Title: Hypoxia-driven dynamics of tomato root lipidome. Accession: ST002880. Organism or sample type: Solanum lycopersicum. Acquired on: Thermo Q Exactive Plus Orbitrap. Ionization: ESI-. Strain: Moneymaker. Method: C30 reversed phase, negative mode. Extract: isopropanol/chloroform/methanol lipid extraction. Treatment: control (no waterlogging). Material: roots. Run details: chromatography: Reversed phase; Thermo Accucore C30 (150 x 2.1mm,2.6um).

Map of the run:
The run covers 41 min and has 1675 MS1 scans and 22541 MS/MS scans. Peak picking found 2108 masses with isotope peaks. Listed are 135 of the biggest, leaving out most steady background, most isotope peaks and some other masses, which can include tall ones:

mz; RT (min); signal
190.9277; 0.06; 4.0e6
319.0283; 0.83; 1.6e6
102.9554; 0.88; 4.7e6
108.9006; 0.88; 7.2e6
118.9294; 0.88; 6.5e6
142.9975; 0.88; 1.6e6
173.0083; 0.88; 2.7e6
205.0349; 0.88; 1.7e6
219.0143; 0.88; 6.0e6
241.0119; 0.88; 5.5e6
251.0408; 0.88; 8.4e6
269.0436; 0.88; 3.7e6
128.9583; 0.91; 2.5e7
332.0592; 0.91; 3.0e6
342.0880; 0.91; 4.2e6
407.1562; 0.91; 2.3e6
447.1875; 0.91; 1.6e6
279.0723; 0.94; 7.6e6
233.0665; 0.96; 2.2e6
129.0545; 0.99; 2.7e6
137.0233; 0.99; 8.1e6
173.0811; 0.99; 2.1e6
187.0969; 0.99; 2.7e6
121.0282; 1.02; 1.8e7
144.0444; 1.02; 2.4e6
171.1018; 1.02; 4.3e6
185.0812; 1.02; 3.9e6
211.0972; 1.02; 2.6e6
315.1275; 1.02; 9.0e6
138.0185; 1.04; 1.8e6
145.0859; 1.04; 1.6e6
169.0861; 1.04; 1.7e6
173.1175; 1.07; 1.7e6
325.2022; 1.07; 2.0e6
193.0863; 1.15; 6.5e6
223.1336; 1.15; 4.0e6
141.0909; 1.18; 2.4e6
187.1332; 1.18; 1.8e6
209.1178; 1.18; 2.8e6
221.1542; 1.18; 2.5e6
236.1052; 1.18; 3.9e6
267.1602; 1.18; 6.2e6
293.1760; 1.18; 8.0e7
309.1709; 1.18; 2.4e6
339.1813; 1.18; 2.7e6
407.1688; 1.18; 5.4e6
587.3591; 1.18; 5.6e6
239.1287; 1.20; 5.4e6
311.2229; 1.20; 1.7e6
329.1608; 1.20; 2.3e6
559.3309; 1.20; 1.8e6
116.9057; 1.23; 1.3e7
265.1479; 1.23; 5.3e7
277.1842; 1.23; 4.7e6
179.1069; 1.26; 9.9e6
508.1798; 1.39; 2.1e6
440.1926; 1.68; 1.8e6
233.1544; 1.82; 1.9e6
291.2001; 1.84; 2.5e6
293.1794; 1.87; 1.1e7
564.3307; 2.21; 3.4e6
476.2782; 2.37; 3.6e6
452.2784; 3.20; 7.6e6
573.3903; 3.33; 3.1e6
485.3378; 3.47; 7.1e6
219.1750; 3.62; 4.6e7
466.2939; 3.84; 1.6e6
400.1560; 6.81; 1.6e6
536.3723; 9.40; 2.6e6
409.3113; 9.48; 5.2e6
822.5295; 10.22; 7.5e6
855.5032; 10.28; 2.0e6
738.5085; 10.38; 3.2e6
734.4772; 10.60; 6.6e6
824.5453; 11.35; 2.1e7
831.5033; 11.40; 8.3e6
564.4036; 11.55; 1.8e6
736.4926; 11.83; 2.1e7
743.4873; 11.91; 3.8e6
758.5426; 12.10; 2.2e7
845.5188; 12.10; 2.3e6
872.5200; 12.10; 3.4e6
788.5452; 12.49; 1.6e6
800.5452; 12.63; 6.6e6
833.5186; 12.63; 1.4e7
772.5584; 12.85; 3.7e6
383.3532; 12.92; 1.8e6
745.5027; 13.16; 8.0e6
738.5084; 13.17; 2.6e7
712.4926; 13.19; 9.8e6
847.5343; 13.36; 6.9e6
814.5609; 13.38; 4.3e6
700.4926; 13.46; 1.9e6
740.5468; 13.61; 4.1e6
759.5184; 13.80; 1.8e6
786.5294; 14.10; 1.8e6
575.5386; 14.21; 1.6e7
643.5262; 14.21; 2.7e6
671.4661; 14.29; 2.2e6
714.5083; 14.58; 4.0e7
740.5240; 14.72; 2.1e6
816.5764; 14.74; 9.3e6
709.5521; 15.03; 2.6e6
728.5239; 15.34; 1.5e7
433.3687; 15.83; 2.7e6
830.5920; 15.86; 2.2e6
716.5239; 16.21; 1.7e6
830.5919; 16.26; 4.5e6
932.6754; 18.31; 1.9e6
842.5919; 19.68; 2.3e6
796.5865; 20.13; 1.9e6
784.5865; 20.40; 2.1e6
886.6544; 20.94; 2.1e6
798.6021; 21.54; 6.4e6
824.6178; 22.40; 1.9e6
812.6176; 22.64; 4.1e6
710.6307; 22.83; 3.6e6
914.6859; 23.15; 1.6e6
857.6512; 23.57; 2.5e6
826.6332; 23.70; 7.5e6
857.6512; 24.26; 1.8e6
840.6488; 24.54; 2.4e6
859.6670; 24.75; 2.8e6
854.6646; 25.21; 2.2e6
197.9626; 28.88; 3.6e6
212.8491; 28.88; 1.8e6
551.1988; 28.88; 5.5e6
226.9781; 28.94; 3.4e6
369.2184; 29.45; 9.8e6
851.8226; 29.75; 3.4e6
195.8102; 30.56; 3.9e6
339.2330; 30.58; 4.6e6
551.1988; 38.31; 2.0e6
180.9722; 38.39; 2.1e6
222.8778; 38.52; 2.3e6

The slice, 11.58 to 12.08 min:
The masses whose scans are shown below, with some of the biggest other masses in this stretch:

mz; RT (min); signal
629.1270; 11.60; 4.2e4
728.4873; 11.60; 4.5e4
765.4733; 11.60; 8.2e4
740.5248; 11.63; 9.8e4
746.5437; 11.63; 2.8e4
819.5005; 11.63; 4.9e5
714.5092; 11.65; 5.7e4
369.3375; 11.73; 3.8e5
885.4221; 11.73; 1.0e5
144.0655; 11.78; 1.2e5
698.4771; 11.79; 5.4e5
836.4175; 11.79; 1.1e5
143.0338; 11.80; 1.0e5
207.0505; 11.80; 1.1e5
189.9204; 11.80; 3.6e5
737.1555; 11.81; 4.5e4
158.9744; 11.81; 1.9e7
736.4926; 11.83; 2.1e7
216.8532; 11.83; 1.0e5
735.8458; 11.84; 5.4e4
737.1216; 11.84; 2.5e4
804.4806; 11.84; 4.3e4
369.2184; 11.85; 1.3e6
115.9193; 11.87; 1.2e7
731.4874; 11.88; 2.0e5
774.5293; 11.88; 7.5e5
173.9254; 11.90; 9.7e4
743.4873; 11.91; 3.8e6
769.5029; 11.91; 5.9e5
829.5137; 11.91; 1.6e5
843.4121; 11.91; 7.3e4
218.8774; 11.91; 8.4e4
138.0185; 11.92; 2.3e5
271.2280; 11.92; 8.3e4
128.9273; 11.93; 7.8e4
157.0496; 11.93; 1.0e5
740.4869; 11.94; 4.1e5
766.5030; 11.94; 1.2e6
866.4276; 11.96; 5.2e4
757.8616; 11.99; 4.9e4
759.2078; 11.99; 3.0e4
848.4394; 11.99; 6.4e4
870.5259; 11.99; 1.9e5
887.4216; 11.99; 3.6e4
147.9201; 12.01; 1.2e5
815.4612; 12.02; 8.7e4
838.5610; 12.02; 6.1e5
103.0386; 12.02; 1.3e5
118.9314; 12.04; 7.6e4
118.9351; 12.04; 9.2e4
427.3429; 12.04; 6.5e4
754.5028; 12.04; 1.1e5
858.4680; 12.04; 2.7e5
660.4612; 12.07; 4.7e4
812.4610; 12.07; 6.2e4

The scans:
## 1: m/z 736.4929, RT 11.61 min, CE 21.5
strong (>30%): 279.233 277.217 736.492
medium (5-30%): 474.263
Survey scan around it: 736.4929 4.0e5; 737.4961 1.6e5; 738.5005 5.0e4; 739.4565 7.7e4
Lipid: PE 18:2_18:3 (C41H72NO8P, [M-H]-). Double-bond positions are not determined.
Annotated peaks:
  277.217 = C18H29O2-
  279.233 = C18H31O2-
  474.263 = C23H41NO7P-
  736.492 = precursor

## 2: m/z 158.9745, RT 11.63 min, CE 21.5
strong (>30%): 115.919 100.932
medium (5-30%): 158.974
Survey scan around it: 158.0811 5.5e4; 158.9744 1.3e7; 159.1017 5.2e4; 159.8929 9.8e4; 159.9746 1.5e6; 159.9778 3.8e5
Likely inorganic or metal-containing ion.

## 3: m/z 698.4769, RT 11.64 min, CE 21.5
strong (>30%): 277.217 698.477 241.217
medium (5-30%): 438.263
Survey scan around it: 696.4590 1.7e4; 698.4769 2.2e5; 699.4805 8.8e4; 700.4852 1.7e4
[M-H]- of PE 15:0_18:3, C38H70NO8P (rule-based lipid annotation).
Annotated peaks:
  241.217 = C15H29O2-
  277.217 = C18H29O2-
  438.263 = C20H41NO7P-
  698.477 = precursor

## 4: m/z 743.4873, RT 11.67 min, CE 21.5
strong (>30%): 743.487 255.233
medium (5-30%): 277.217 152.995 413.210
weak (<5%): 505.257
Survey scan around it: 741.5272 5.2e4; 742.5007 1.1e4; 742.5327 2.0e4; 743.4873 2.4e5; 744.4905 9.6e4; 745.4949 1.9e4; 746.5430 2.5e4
phosphatidylglycerol (or its isomer BMP); PG 16:0_18:3; C40H73O10P; [M-H]-. Chain lengths come from the fragments; sn-positions and double-bond positions are open.
Annotated peaks:
  255.233 = C16H31O2-
  277.217 = C18H29O2-
  413.210 = C21H34O6P-
  505.257 = C24H42O9P-
  743.487 = precursor

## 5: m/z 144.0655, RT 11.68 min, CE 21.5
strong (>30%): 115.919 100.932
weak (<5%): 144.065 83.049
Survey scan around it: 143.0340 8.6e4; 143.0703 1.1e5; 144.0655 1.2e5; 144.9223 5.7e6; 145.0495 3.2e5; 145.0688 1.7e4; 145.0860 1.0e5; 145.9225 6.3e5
Likely inorganic or metal-containing ion.

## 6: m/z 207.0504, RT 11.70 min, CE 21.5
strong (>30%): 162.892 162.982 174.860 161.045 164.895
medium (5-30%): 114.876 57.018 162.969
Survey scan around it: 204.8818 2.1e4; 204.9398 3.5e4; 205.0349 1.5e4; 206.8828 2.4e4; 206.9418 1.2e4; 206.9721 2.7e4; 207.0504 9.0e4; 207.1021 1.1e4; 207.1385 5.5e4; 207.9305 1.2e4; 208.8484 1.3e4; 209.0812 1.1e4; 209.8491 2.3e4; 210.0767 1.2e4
Likely inorganic or metal-containing ion. The spectrum may be mixed.

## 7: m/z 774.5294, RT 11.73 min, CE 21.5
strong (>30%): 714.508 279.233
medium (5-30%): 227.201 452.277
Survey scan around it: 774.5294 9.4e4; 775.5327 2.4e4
phosphatidylcholine; PC 14:0_18:2; C40H76NO8P; [M+HCOO]-.
Annotated peaks:
  227.201 = C14H27O2-
  279.233 = C18H31O2-
  452.277 = C21H43NO7P-
  714.508 = C39H73NO8P- (C2H4O2 lost)

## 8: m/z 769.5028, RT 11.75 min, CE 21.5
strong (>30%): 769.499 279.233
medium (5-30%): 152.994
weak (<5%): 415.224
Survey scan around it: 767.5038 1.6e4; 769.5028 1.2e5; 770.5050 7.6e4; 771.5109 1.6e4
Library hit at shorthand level: PG 18:2_18:2 | C42H75O10P | [M-H]-. Chain lengths come from the fragments; sn-positions and double-bond positions are open. Class: phosphatidylglycerol (or its isomer BMP).
Annotated peaks:
  279.233 = C18H31O2-
  769.499 = precursor

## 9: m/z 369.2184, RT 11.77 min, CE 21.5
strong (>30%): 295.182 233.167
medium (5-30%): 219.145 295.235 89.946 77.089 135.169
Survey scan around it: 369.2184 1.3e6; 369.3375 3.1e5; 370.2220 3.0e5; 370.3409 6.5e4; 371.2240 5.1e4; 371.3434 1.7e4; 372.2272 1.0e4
Ion formula probably C22H29N2O3-. This scan alone may not settle the call.
Annotated peaks:
  233.167 = C14H21N2O-
  295.182 = C19H23N2O- (C3H6O2 lost)

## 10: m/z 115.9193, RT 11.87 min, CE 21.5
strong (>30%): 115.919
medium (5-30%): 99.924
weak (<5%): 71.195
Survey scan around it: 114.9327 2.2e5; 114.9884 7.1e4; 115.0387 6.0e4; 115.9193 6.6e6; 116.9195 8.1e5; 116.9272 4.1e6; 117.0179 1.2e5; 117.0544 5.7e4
Likely inorganic or metal-containing ion. This scan alone may not settle the call.

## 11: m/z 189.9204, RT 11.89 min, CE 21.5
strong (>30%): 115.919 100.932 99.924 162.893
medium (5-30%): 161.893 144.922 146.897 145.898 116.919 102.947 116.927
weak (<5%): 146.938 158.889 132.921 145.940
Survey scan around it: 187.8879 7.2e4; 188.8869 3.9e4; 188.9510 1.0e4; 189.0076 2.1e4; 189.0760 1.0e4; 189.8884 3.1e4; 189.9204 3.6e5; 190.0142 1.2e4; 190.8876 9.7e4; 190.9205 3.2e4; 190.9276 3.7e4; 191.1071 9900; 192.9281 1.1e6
Likely inorganic or metal-containing ion.

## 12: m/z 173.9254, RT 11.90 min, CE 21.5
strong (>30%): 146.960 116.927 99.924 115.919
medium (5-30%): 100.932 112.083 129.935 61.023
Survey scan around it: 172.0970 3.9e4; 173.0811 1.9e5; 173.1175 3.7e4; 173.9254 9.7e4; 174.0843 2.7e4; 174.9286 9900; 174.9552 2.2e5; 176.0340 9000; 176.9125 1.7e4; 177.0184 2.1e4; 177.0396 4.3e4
Likely inorganic or metal-containing ion.

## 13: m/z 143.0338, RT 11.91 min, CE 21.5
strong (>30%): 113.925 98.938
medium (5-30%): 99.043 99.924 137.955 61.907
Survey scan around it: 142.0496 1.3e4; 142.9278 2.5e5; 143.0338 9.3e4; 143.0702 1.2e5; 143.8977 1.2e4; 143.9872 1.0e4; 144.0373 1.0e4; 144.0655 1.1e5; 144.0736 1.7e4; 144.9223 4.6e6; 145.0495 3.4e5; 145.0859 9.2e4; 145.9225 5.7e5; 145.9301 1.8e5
Likely inorganic or metal-containing ion. The spectrum may be mixed.

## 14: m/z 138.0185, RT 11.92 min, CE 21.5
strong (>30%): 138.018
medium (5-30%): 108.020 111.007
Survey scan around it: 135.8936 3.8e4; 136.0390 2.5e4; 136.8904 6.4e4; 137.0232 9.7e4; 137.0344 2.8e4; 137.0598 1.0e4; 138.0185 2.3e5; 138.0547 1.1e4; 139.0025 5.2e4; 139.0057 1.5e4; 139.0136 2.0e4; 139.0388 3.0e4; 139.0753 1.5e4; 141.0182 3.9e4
Likely inorganic or metal-containing ion. This scan alone may not settle the call.

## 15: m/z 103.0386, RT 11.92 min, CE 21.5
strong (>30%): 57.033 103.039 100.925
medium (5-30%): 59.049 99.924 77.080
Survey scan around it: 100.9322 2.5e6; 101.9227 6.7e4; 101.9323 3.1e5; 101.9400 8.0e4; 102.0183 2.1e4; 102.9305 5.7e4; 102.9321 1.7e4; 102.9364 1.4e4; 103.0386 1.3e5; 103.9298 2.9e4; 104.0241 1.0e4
Losses from the precursor: CO2 to 59.049, CH2O2 to 57.033.

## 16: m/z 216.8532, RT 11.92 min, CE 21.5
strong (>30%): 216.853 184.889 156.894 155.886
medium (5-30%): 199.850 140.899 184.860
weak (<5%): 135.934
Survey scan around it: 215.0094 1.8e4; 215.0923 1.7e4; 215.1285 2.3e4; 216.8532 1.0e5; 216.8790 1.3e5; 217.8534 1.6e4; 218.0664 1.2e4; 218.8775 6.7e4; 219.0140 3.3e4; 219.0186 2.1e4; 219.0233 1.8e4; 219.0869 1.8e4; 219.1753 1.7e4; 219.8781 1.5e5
Likely inorganic or metal-containing ion. The spectrum may be mixed.

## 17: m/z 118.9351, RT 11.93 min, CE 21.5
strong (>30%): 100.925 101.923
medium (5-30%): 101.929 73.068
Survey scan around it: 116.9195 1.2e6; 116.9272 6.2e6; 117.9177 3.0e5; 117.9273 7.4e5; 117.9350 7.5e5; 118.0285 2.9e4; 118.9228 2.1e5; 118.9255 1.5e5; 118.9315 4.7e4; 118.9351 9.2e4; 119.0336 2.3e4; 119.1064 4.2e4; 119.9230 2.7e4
Likely inorganic or metal-containing ion. The spectrum may be mixed.

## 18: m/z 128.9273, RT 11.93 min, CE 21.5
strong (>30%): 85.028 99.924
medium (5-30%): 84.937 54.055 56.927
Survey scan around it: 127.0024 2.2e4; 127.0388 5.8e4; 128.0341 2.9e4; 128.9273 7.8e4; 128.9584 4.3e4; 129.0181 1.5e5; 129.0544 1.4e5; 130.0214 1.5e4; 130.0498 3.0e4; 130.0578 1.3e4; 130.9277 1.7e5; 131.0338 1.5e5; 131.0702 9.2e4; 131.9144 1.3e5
Likely inorganic or metal-containing ion. This scan alone may not settle the call. The spectrum may be mixed.

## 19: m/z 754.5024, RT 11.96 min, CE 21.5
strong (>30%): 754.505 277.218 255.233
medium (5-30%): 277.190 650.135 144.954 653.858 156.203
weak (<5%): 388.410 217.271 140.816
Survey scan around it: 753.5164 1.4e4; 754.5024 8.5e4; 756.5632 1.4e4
Ion formula probably C41H73NO9P-.
Annotated peaks:
  255.233 = C16H31O2-
  277.218 = C18H29O2-
  754.505 = precursor

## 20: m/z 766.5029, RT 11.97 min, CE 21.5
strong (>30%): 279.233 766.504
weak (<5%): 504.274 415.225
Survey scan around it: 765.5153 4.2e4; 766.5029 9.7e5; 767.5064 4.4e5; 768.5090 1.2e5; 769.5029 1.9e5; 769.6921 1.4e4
Ion C42H73NO9P-, likely [M-H]- of C42H74NO9P; structure open. Likely class: Glycerophospholipids.
Annotated peaks:
  279.233 = C18H31O2-
  415.225 = C21H36O6P-
  504.274 = C24H43NO8P-
  766.504 = precursor
Chance of each structure for C42H74NO9P [M-H]-:
  CCCCCC=CCC=CCCCCCCCC(=O)OCC(COP(=O)(O)OCCNC=O)OC(=O)CCCCCCCC=CCC=CCCCCC (in silico) (0.15)
  none of these (0.85)

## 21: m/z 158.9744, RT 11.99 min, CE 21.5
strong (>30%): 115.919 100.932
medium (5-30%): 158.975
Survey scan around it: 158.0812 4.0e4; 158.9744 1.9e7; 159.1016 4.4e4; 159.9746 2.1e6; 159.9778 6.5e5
Likely inorganic or metal-containing ion.

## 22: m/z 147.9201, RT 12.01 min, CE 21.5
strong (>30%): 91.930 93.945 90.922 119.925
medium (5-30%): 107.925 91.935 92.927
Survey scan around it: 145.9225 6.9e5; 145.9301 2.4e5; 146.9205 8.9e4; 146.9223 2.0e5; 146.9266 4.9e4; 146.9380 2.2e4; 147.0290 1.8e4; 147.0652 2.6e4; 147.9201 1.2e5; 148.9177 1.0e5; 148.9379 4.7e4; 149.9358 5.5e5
Likely inorganic or metal-containing ion.

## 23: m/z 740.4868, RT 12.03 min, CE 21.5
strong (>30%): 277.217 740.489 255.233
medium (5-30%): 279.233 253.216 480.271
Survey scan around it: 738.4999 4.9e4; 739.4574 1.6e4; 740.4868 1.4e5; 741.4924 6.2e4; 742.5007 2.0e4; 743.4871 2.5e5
Tentatively CCC=CCC=CCC=CCCCCCCCCCC(=O)OCC(COP(=O)(O)OCCNC(=O)CCCCCCCCCCC)OC(=O)CC or a related isomer (C40H72NO9P, [M-H]-). Likely class: Glycerophospholipids.
Annotated peaks:
  253.216 = C16H29O2-
  255.233 = C16H31O2-
  277.217 = C18H29O2-
  279.233 = C18H31O2-
  740.489 = precursor

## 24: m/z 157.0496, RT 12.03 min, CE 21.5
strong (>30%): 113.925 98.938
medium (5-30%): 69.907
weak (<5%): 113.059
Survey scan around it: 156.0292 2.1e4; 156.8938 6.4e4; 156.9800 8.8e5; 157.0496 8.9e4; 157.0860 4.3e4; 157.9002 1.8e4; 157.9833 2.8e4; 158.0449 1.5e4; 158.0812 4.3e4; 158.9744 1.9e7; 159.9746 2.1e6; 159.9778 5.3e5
Likely inorganic or metal-containing ion. The spectrum may be mixed.

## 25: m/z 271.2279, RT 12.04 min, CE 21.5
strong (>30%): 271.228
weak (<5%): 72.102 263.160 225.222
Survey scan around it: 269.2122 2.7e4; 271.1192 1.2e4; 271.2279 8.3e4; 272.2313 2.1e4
Ion formula probably C16H31O3-.

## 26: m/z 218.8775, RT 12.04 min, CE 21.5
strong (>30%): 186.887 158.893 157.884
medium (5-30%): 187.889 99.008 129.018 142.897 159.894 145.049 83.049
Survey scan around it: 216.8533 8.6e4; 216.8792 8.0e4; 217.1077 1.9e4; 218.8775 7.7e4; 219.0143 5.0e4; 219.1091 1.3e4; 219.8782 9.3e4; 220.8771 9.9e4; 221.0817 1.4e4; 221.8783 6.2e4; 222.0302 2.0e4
Likely inorganic or metal-containing ion.

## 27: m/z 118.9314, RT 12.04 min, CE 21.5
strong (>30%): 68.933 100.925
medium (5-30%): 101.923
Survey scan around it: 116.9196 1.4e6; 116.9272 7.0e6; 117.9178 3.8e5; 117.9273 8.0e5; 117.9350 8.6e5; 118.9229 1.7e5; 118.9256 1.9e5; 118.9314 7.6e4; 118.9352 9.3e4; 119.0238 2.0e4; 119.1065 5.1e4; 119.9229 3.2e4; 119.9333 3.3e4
Likely inorganic or metal-containing ion. The spectrum may be mixed.

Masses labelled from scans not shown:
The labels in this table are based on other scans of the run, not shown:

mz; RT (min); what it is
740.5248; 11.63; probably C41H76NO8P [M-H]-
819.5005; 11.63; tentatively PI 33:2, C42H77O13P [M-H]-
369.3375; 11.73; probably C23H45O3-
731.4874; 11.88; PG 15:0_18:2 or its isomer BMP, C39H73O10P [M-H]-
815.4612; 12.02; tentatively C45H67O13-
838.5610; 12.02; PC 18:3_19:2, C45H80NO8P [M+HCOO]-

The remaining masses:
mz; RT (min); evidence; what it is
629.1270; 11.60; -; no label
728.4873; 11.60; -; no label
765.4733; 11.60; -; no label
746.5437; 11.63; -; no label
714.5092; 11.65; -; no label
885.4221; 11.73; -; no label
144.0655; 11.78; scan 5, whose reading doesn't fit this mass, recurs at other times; no label (perhaps background, or a peak's tail)
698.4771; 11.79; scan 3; PE 15:0_18:3, C38H70NO8P [M-H]-
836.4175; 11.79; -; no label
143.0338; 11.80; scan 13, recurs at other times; probably an inorganic or metal-containing ion (perhaps background, or a peak's tail)
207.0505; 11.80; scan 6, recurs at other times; probably an inorganic or metal-containing ion (perhaps background, or a peak's tail)
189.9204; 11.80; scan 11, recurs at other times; probably an inorganic or metal-containing ion (perhaps background, or a peak's tail)
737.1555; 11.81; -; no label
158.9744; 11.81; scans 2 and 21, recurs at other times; probably an inorganic or metal-containing ion (perhaps background, or a peak's tail)
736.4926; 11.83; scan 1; PE 18:2_18:3, C41H72NO8P [M-H]-
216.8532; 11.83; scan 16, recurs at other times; probably an inorganic or metal-containing ion (perhaps background, or a peak's tail)
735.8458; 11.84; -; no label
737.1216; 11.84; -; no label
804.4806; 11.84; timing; probably [M-H+HCOONa]- of the molecule that gives 736.4926 (PE 18:2_18:3)
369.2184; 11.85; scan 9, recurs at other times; tentatively C22H29N2O3- (perhaps background, or a peak's tail)
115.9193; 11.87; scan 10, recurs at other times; probably an inorganic or metal-containing ion (perhaps background, or a peak's tail)
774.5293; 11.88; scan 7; PC 14:0_18:2, C40H76NO8P [M+HCOO]-
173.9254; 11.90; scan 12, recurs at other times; probably an inorganic or metal-containing ion (perhaps background, or a peak's tail)
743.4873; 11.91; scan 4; PG 16:0_18:3 or its isomer BMP, C40H73O10P [M-H]-
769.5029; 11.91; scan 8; putatively PG 18:2_18:2 or its isomer BMP, C42H75O10P [M-H]-
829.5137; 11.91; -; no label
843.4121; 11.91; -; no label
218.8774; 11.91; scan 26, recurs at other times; probably an inorganic or metal-containing ion (perhaps background, or a peak's tail)
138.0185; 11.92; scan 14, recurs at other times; probably an inorganic or metal-containing ion (perhaps background, or a peak's tail)
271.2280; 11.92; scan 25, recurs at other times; tentatively C16H31O3- (perhaps background, or a peak's tail)
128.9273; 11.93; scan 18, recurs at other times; probably an inorganic or metal-containing ion (perhaps background, or a peak's tail)
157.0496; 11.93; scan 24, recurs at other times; probably an inorganic or metal-containing ion (perhaps background, or a peak's tail)
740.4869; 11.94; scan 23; tentatively CCC=CCC=CCC=CCCCCCCCCCC(=O)OCC(COP(=O)(O)OCCNC(=O)CCCCCCCCCCC)OC(=O)CC or an isomer, C40H72NO9P [M-H]-
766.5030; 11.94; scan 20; probably C42H74NO9P [M-H]-
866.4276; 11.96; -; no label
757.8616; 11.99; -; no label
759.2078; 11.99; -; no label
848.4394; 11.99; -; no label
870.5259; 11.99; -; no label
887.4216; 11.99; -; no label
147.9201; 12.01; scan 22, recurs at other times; probably an inorganic or metal-containing ion (perhaps background, or a peak's tail)
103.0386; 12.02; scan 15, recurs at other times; no label (perhaps background, or a peak's tail)
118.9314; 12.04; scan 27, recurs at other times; probably an inorganic or metal-containing ion (perhaps background, or a peak's tail)
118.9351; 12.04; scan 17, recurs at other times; probably an inorganic or metal-containing ion (perhaps background, or a peak's tail)
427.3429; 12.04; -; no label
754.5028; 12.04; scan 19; tentatively C41H73NO9P-
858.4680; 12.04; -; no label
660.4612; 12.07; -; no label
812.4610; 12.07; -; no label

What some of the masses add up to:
- At 11.83 min, 2 masses probably come from one molecule, PE 18:2_18:3 (C41H72NO8P): 736.4926 [M-H]- and 804.4806 [M-H+HCOONa]-.